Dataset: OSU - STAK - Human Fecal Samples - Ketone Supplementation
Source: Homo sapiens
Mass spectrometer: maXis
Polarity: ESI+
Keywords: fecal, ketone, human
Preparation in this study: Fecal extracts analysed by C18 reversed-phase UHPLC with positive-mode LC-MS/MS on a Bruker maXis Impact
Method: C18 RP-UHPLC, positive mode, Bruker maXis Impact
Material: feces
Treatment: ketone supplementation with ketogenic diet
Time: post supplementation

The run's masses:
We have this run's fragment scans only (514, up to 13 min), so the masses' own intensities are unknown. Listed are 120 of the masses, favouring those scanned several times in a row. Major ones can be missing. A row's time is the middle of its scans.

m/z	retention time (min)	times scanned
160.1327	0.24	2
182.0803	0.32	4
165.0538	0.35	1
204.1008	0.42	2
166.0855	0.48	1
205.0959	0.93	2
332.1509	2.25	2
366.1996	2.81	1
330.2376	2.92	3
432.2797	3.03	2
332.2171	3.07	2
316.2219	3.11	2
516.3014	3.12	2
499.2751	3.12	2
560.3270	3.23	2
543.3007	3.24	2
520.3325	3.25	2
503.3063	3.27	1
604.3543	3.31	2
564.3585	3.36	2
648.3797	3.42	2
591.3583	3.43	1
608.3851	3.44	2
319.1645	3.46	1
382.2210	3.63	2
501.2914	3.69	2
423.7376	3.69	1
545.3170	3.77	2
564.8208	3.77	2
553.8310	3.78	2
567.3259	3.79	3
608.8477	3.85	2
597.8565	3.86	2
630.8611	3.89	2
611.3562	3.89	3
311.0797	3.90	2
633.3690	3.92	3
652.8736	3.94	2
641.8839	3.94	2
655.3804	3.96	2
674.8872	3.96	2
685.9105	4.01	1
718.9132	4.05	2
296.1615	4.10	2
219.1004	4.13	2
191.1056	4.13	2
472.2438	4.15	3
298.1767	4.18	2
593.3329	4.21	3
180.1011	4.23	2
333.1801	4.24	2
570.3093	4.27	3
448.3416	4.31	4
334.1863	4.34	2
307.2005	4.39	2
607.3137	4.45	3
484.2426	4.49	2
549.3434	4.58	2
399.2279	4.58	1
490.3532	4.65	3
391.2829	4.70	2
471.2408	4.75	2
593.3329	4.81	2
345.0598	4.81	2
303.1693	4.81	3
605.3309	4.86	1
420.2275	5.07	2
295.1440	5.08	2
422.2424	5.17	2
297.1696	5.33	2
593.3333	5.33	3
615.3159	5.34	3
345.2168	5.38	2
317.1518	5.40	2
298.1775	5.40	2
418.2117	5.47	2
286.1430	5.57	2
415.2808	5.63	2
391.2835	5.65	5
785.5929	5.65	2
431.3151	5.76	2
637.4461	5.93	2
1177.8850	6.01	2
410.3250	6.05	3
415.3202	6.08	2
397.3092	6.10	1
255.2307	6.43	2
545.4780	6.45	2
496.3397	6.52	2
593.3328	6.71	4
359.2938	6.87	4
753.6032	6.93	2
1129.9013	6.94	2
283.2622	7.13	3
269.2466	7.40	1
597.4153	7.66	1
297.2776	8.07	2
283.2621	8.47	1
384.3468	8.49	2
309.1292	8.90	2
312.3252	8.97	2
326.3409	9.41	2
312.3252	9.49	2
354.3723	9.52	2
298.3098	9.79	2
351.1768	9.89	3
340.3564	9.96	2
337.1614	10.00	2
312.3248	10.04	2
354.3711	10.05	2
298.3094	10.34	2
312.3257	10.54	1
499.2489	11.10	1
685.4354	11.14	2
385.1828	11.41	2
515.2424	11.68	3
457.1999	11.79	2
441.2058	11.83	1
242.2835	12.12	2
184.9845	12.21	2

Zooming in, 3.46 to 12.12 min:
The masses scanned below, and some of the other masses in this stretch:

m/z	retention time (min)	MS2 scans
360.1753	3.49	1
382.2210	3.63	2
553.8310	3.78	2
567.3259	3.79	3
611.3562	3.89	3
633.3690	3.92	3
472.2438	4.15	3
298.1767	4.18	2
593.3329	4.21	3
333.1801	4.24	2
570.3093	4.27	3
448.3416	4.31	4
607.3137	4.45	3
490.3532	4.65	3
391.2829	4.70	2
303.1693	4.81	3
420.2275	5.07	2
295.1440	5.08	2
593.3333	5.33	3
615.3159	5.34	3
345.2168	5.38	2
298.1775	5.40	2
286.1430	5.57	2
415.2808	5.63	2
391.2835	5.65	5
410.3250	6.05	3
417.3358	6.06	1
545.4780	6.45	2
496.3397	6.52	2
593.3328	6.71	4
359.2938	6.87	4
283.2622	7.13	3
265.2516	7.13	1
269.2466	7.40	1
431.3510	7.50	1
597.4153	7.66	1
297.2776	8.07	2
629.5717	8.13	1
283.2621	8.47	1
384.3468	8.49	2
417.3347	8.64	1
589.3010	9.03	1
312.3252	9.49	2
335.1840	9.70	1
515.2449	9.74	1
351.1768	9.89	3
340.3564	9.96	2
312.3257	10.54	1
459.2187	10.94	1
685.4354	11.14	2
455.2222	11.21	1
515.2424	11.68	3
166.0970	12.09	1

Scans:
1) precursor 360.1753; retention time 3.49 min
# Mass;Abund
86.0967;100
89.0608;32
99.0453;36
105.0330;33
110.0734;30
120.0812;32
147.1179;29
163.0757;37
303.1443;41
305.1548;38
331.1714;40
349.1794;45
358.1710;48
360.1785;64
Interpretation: Small ions: 120.0812 C8H10N+, 86.0967 C5H12N+. Often a marker: 120.0812 (phenylalanine immonium), 86.0967 (leucine or isoleucine immonium); isomers are possible. Formula: undetermined. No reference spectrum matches.

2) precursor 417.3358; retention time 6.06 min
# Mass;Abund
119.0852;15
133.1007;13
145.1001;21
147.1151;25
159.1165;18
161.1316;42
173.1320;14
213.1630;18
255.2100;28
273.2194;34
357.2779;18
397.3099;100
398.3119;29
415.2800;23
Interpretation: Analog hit: trihydroxycholestanoic acid | CC(CCCC(C)C1CCC2C3C(O)CC4CC(O)CCC4(C)C3CC(O)C12C)C(=O)O | [M+H-2H2O]+ | delta +2.0157 | +H2. That gives C27H45O3+. Probably two more hydrogens (a reduced form); the site is not known. The link is tentative.
Fragment ions:
  119.0852 C9H11+
  133.1007 C10H13+
  145.1001 C11H13+
  159.1165 C12H15+
  161.1316 C12H17+
  173.1320 C13H17+
  213.1630 C16H21+
  255.2100 C19H27+
  357.2779 C24H37O2+ (C3H8O lost)

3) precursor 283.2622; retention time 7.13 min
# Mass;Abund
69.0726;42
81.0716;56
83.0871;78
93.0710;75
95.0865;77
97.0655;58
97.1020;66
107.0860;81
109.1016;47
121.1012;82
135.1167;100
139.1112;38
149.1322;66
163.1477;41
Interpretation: Composition C18H35O2+; not identified further. A better scan would help confirm this.
Fragment ions:
  97.0655 C6H9O+
  107.0860 C8H11+
  109.1016 C8H13+
  121.1012 C9H13+
  135.1167 C10H15+
  139.1112 C9H15O+
  149.1322 C11H17+

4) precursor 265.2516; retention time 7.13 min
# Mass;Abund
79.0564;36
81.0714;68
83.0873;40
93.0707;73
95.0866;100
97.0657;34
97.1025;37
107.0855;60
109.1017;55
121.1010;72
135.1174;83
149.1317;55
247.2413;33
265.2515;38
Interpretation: Composition C18H33O+; not identified further. This ion alone may not settle the call.

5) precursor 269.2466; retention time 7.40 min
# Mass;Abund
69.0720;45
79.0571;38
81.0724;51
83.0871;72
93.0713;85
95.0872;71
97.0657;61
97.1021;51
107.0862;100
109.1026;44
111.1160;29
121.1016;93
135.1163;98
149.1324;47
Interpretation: Small ions: 111.1160 C8H15+. Formula: undetermined. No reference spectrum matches.

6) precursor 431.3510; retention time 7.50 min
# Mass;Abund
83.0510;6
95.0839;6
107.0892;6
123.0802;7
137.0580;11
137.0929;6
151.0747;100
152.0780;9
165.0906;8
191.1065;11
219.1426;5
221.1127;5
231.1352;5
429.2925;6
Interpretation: C28H47O3+; most likely C28H46O3 as [M+H]+. No structure assigned. A better scan would help confirm this.
Ranked candidates for C28H46O3 [M+H]+:
  Cc1c(O)cc2c(c1C)OC(C)(C(=O)CCC(C)CCCC(C)CCCC(C)C)CC2 (in silico), p=0.07
  Cc1c(O)cc2c(c1C)OC(C)(CCCC(C)CCCC(C)CCCC(C)C)CC2=O, p=0.04
  not listed, p=0.89
Fragment ions:
  123.0802 C8H11O+
  151.0747 C9H11O2+
  165.0906 C10H13O2+
  191.1065 C12H15O2+

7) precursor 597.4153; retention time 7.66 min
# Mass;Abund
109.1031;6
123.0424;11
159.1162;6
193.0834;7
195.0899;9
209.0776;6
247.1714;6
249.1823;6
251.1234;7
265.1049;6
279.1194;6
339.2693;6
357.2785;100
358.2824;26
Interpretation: Small ions: 159.1162 C12H15+. Formula: undetermined. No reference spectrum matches.

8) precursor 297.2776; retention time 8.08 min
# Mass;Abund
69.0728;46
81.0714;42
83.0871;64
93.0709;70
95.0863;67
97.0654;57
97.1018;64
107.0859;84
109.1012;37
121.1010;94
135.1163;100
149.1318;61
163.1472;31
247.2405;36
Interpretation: C19H37O2+; most likely C19H36O2 as [M+H]+. No structure assigned.
Fragment ions:
  95.0863 C7H11+
  97.0654 C6H9O+
  97.1018 C7H13+
  107.0859 C8H11+
  109.1012 C8H13+
  121.1010 C9H13+
  135.1163 C10H15+
  149.1318 C11H17+
  163.1472 C12H19+
  247.2405 C18H31+

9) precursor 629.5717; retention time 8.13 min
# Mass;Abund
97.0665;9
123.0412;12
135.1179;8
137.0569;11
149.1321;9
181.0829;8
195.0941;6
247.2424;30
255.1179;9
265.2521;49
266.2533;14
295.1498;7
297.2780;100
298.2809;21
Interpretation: Small ions: 149.1321 C11H17+. Ranked ion formulas (unconfirmed): C38H77O6+ 0.16. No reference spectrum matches.

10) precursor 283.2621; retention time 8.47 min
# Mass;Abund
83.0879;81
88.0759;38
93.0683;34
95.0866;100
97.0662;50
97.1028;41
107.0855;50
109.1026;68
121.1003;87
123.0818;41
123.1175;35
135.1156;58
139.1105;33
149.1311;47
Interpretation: Composition C18H35O2+; not identified further. A better scan would help confirm this.

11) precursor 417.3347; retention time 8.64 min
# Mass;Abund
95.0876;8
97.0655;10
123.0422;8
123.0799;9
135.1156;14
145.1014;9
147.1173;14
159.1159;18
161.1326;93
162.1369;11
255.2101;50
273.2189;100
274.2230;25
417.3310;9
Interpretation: Small ions: 161.1326 C12H17+, 159.1159 C12H15+, 145.1014 C11H13+. Formula: undetermined. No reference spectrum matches.

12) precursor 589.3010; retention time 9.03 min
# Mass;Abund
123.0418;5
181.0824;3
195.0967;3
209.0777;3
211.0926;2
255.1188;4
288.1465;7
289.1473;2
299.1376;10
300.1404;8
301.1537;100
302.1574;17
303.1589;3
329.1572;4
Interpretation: C33H41N4O6+; most likely C33H40N4O6 as [M+H]+. No structure assigned. A better scan would help confirm this.
Ranked candidates for C33H40N4O6 [M+H]+:
  CCC1=C(C)C(=Cc2[nH]c(Cc3[nH]c(C=C4NC(=O)C(CC)=C4C)c(C)c3CCC(=O)O)c(CCC(=O)O)c2C)NC1=O, p=0.18
  CCC1=C(C)C(=Cc2[nH]c(Cc3[nH]c(C=C4NC(=O)C(C)=C4CC)c(C)c3CCC(=O)O)c(CCC(=O)O)c2C)NC1=O, p=0.14
  CCC1=C(C)C(=O)N=C1Cc1[nH]c(Cc2[nH]c(CC3=NC(=O)C(C)=C3CC)c(C)c2CCC(=O)O)c(CCC(=O)O)c1C, p=0.05
  CCC1=C(C)C(=O)NC1=Cc1[nH]c(Cc2[nH]c(CC3=NC(=O)C(C)=C3CC)c(CCC(=O)O)c2C)c(C)c1CCC(=O)O, p=0.03
  not listed, p=0.60
Fragment ions:
  299.1376 C17H19N2O3+
  301.1537 C17H21N2O3+

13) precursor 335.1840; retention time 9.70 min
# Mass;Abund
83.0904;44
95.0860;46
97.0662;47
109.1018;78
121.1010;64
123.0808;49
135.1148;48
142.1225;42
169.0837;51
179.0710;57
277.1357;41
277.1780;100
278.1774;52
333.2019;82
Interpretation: Tentative composition C19H27O5+.

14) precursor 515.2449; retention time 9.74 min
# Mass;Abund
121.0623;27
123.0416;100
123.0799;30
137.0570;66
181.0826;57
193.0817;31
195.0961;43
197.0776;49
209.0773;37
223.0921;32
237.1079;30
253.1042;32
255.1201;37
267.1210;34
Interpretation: Tentative composition C21H35N6O9+. This spectrum alone may not be enough to confirm it.
Fragment ions:
  121.0623 C6H7N3+•
  123.0799 C8H11O+
  181.0826 C6H9N6O+
  193.0817 C6H13N2O5+
  197.0776 C6H9N6O2+
  223.0921 C7H15N2O6+
  253.1042 C9H13N6O3+
  255.1201 C9H15N6O3+

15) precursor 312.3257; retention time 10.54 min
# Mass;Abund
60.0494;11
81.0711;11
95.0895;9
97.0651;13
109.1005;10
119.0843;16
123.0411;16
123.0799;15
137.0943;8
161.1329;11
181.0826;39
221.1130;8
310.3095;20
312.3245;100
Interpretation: Tentative composition C20H42NO+. A better scan would help confirm this.

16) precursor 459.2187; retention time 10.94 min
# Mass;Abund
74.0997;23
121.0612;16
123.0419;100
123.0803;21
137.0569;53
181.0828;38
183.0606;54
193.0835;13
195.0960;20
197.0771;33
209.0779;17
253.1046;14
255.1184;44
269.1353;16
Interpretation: Small ions: 123.0803 C8H11O+. Formula: undetermined. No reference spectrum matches.

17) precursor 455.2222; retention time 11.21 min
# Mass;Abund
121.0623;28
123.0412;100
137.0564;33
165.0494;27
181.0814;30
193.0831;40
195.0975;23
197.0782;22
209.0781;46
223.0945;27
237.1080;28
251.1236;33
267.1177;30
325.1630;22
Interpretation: Tentative composition C21H36NaO9+. A better scan would help confirm this.
Fragment ions:
  121.0623 C6H10NaO+
  123.0412 C5H8NaO2+
  137.0564 C6H10NaO2+
  193.0831 C9H14NaO3+
  197.0782 C8H14NaO4+
  209.0781 C9H14NaO4+
  223.0945 C10H16NaO4+
  237.1080 C11H18NaO4+
  251.1236 C12H20NaO4+

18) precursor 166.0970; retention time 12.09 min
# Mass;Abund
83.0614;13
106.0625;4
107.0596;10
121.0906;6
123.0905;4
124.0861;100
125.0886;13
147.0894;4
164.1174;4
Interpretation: C8H12N3O+; most likely C8H11N3O as [M+H]+. No structure assigned. A better scan would help confirm this.
Fragment ions:
  107.0596 C6H7N2+ (C2H5NO lost)
  124.0861 C6H10N3+ (C2H2O lost)

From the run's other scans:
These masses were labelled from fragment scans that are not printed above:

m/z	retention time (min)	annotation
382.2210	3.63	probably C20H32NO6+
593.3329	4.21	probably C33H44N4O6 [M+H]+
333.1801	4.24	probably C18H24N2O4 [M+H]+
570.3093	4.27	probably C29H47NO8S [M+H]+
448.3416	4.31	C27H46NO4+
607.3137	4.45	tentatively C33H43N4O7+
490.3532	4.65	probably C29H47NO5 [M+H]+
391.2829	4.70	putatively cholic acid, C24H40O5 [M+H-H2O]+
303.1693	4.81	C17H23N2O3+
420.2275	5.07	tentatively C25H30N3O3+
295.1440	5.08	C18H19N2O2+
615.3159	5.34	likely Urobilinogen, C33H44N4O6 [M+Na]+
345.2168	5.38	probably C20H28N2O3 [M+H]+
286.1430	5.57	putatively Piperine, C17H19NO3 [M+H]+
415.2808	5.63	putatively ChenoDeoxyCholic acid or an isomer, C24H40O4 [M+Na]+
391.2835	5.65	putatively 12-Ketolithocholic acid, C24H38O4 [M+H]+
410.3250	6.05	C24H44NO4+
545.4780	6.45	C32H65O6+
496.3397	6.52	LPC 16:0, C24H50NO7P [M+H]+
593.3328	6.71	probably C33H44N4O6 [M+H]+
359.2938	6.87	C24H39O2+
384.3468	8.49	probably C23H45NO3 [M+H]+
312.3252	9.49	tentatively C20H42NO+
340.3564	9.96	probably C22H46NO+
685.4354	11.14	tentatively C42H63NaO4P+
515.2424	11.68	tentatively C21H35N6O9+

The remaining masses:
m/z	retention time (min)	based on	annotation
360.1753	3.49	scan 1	unknown
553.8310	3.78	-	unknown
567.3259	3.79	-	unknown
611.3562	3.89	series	probably an ethoxylated polymer, one of a series with steps of C2H4O
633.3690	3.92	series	probably an ethoxylated polymer, one of a series with steps of C2H4O
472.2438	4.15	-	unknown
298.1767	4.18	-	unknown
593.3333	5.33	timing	probably [M+H]+ of the molecule that gives 615.3159 (likely Urobilinogen)
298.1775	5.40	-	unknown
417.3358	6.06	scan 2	C27H45O3+
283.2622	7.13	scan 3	probably C18H35O2+
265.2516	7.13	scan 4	probably C18H33O+
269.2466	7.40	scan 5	unknown
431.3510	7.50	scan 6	probably C28H46O3 [M+H]+
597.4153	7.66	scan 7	unknown
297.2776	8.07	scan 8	probably C19H36O2 [M+H]+
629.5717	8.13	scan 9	unknown
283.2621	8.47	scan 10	probably C18H35O2+
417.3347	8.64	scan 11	unknown
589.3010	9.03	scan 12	probably C33H40N4O6 [M+H]+
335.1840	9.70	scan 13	tentatively C19H27O5+
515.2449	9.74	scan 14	tentatively C21H35N6O9+
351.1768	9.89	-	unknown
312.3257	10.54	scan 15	tentatively C20H42NO+
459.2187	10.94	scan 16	unknown
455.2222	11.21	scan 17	tentatively C21H36NaO9+
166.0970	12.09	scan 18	probably C8H11N3O [M+H]+

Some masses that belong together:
- At 5.34 min, 2 masses probably come from one molecule, likely Urobilinogen (C33H44N4O6): 615.3159 [M+Na]+ and 593.3333 [M+H]+.